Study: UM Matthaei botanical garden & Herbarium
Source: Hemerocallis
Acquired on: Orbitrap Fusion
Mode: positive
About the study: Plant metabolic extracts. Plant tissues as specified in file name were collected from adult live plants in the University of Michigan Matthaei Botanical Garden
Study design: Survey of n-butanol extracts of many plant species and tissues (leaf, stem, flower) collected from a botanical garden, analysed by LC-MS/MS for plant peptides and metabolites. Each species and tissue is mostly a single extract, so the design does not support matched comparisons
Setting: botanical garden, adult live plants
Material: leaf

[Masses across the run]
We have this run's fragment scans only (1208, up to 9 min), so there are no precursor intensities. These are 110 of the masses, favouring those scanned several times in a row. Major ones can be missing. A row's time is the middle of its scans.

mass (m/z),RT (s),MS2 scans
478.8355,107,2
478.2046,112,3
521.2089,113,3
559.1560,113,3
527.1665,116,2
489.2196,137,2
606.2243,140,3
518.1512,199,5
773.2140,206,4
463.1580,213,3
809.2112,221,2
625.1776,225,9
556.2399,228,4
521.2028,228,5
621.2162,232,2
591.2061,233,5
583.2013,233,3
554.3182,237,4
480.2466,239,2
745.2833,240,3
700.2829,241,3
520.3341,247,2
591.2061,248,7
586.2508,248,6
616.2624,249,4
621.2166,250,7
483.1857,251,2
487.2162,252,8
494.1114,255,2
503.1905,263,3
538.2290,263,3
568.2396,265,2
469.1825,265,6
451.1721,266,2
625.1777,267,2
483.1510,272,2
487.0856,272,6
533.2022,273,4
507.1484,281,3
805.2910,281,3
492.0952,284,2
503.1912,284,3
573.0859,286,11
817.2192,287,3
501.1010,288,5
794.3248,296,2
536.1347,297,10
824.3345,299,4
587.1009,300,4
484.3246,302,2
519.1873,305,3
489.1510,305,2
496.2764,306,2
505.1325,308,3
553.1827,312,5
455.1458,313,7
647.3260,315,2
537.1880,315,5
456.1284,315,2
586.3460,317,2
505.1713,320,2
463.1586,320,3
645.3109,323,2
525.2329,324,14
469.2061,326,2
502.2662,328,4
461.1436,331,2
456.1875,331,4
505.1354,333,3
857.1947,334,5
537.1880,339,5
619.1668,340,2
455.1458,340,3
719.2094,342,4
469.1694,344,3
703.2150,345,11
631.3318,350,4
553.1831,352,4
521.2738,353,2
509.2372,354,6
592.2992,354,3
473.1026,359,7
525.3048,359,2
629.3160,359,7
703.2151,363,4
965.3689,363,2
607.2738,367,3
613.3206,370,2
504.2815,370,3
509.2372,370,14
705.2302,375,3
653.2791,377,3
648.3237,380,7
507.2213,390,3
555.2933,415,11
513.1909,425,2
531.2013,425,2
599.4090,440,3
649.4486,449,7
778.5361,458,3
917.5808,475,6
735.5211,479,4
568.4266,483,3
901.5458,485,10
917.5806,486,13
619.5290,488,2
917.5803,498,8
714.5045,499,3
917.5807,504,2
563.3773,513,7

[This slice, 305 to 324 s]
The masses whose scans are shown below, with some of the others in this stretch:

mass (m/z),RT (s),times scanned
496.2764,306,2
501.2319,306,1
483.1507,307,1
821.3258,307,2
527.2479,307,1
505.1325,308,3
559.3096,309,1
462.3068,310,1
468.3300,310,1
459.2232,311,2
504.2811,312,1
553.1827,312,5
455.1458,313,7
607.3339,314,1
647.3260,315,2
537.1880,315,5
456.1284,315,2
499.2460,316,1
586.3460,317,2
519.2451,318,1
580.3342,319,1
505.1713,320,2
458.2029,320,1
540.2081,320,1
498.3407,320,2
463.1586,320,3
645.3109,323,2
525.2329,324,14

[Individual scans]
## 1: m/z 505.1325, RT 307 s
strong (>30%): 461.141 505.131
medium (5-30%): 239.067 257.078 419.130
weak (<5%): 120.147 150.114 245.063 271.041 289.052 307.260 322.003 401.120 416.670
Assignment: C22H26NaO12+; most likely C22H26O12 as [M+Na]+. No structure assigned. Estimated probability 0.98.

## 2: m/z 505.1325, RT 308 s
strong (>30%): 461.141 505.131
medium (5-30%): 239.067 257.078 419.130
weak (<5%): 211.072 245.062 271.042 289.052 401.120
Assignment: Fragments: 461.141 C21H26NaO10+, 419.130 C19H24NaO9+, 257.078 C13H14NaO4+. C22H26NaO12+; most likely C22H26O12 as [M+Na]+. No structure assigned. Estimated probability 0.99.

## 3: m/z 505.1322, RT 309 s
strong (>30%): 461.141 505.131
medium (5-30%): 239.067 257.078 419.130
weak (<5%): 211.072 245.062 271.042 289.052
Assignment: Peaks explained: 461.141 C21H26NaO10+, 419.130 C19H24NaO9+, 257.078 C13H14NaO4+. C22H26NaO12+; most likely C22H26O12 as [M+Na]+. No structure assigned. Estimated probability 0.99.

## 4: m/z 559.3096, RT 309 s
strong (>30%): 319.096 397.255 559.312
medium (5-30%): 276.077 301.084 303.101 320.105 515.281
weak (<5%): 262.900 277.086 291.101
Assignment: Precursor loses C6H10O5 to 397.255. Best ion formula, uncertain: C26H48NaO11+. A better scan would help confirm this.

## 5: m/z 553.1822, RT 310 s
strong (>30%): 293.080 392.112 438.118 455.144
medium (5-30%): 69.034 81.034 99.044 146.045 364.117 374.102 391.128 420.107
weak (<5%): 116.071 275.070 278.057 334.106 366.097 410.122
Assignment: Precursor loses C6H10O5 to 391.128. Small ions: 99.044 C5H7O2+, 81.034 C5H5O+, 69.034 C4H5O+. Formula candidates: C28H29N2O10+ 0.12. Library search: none.

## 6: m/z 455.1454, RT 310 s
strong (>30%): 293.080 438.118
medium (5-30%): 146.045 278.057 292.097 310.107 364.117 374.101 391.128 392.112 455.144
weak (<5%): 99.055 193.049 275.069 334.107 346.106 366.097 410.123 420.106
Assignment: Precursor loses NH3 to 438.118, CH2O2 + H2O to 391.128. Formula candidates: C23H23N2O8+ 0.66; C15H27N4O10S+ 0.23. Under C23H23N2O8+: peaks explained: 438.118 C23H20NO8+, 392.112 C22H18NO6+, 310.107 C18H16NO4+, 293.080 C18H13O4+. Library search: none.

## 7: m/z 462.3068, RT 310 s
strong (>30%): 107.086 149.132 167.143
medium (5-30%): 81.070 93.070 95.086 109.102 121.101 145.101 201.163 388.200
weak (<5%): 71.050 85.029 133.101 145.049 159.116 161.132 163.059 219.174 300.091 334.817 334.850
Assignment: Fragments: 167.143 C11H19O+, 149.132 C11H17+. C23H44NO8+; most likely C23H40O8 as [M+NH4]+. No structure assigned. Estimated probability 0.83.

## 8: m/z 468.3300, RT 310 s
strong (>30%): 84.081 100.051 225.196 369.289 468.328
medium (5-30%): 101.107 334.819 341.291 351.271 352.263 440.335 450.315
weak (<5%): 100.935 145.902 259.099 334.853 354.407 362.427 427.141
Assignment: Small ions: 101.107 C5H13N2+, 84.081 C5H10N+. Commonly read as 84.081 (lysine or pipecolate immonium), though other structures fit. Formula candidates: C22H42N7O4+ 0.11. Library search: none.

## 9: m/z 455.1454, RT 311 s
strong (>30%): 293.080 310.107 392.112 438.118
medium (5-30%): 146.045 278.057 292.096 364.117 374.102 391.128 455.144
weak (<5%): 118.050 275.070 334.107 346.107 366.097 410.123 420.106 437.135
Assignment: Precursor loses NH3 to 438.118, CH2O2 + H2O to 391.128. Formula candidates: C23H23N2O8+ 0.72; C15H27N4O10S+ 0.17. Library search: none.

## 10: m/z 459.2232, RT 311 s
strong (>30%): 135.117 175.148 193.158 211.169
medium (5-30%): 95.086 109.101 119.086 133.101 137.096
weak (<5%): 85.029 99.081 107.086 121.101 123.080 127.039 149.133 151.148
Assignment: Precursor loses C12H20O10 to 135.117. Tentatively CC1=CC(=O)CC(C)(C)C1CCC(C)OC1OC(COC(=O)CC(=O)O)C(O)C(O)C1O or a related isomer (C22H34O10, [M+H]+). Estimated probability 0.70. Class: Fatty Acyls.

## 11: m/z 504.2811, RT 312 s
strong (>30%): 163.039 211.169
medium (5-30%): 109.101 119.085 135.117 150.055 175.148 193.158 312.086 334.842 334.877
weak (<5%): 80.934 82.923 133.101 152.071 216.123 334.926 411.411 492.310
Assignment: Best ion formula, uncertain: C24H42NO10+. Estimated probability 0.79.

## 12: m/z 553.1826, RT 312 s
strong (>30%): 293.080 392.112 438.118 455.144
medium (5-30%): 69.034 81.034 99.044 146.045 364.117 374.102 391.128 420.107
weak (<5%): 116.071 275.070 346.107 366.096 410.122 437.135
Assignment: Precursor loses C6H10O5 to 391.128. Small ions: 99.044 C5H7O2+, 81.034 C5H5O+, 69.034 C4H5O+. Formula candidates: C28H29N2O10+ 0.12. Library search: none.

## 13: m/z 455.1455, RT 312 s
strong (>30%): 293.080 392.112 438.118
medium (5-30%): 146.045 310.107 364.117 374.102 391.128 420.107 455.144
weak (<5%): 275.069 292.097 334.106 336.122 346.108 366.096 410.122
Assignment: Precursor loses NH3 to 438.118, CH2O2 + H2O to 391.128. Formula candidates: C23H23N2O8+ 0.73; C15H27N4O10S+ 0.17. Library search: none.

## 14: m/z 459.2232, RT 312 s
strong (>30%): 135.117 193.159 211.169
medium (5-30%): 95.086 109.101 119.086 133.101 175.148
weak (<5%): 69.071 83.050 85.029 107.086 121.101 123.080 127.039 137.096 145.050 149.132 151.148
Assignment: Precursor loses C12H20O10 to 135.117. Tentatively CC1=CC(=O)CC(C)(C)C1CCC(C)OC1OC(COC(=O)CC(=O)O)C(O)C(O)C1O or a related isomer (C22H34O10, [M+H]+). Estimated probability 0.70. Class: Fatty Acyls.

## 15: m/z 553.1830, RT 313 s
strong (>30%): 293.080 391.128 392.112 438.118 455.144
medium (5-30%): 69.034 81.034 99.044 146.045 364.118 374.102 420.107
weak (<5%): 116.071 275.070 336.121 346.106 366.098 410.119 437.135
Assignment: Precursor loses C6H10O5 to 391.128. Small ions: 99.044 C5H7O2+, 81.034 C5H5O+, 69.034 C4H5O+. Formula candidates: C28H29N2O10+ 0.36. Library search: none.

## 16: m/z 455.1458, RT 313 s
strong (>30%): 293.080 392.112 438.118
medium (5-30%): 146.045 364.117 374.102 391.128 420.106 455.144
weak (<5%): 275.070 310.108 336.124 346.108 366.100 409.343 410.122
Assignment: Precursor loses NH3 to 438.118, CH2O2 + H2O to 391.128. Best ion formula, uncertain: C23H23N2O8+. This ion alone may not settle the call. Estimated probability 0.50.

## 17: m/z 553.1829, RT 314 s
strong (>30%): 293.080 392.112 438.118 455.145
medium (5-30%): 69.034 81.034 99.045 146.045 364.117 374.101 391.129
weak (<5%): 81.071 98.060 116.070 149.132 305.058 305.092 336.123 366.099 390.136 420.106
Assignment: Precursor loses C6H10O5 to 391.129. Small ions: 99.045 C5H7O2+, 81.034 C5H5O+, 69.034 C4H5O+. Formula candidates: C28H29N2O10+ 0.11. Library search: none.

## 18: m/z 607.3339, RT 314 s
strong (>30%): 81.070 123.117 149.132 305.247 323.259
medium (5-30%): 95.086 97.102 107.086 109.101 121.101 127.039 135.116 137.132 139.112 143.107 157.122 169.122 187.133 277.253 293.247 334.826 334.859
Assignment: Best ion formula, uncertain: C29H51O13+. This ion alone may not settle the call. Estimated probability 0.68.

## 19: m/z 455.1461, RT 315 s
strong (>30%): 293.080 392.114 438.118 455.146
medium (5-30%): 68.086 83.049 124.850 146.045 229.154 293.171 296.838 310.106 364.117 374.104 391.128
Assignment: Precursor loses NH3 to 438.118, CH2O2 + H2O to 391.128. Small ions: 83.049 C5H7O+. Formula candidates: C23H23N2O8+ 0.64; C18H28N2NaO8S+ 0.22. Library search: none.

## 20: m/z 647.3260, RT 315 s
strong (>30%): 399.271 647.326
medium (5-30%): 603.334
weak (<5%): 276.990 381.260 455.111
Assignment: Precursor loses CO2 to 603.334. No formula scored well. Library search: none.

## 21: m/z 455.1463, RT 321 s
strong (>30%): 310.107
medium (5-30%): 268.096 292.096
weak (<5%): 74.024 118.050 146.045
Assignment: Formula candidates: C23H23N2O8+ 0.70. The first would be C23H22N2O8 as [M+H]+. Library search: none.

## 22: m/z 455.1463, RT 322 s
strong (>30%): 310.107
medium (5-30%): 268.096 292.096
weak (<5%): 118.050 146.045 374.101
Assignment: Formula candidates: C23H23N2O8+ 0.60. The first would be C23H22N2O8 as [M+H]+. Under C23H23N2O8+: peaks explained: 310.107 C18H16NO4+, 292.096 C18H14NO3+, 268.096 C16H14NO3+. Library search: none.

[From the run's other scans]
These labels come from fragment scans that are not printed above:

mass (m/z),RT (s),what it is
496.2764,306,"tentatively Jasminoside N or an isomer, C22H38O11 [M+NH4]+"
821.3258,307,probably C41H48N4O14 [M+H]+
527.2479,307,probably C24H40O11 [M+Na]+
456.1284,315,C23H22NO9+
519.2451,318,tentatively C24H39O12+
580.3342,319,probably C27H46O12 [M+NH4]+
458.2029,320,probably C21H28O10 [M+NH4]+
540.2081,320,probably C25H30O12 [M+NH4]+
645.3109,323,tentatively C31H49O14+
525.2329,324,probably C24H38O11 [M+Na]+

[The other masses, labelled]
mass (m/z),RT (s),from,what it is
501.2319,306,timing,probably [M+Na]+ of the molecule that gives 496.2764 (tentatively Jasminoside N or an isomer)
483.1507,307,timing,probably [M+H]+ of the molecule that gives 505.1325 (C22H26O12)
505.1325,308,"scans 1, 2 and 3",probably C22H26O12 [M+Na]+
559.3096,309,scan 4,tentatively C26H48NaO11+
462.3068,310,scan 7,probably C23H40O8 [M+NH4]+
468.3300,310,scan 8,unknown
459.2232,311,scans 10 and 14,"tentatively CC1=CC(=O)CC(C)(C)C1CCC(C)OC1OC(COC(=O)CC(=O)O)C(O)C(O)C1O or an isomer, C22H34O10 [M+H]+"
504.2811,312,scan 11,tentatively C24H42NO10+
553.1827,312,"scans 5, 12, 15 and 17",unknown
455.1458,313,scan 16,tentatively C23H23N2O8+
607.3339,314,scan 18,tentatively C29H51O13+
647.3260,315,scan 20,unknown
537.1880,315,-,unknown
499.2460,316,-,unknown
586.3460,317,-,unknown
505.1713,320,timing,probably [M+H-H2O]+ of the molecule that gives 540.2081 (C25H30O12)
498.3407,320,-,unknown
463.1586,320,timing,probably [M+Na]+ of the molecule that gives 458.2029 (C21H28O10)

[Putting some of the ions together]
- At 306 s, 2 masses probably come from one molecule, tentatively Jasminoside N or an isomer (C22H38O11): 496.2764 [M+NH4]+ and 501.2319 [M+Na]+.
- At 308 s, 2 masses probably come from one molecule, C22H26O12: 505.1325 [M+Na]+ and 483.1507 [M+H]+.
- At 320 s, 2 masses probably come from one molecule, C21H28O10: 458.2029 [M+NH4]+ and 463.1586 [M+Na]+.
- At 320 s, 2 masses probably come from one molecule, C25H30O12: 540.2081 [M+NH4]+ and 505.1713 [M+H-H2O]+.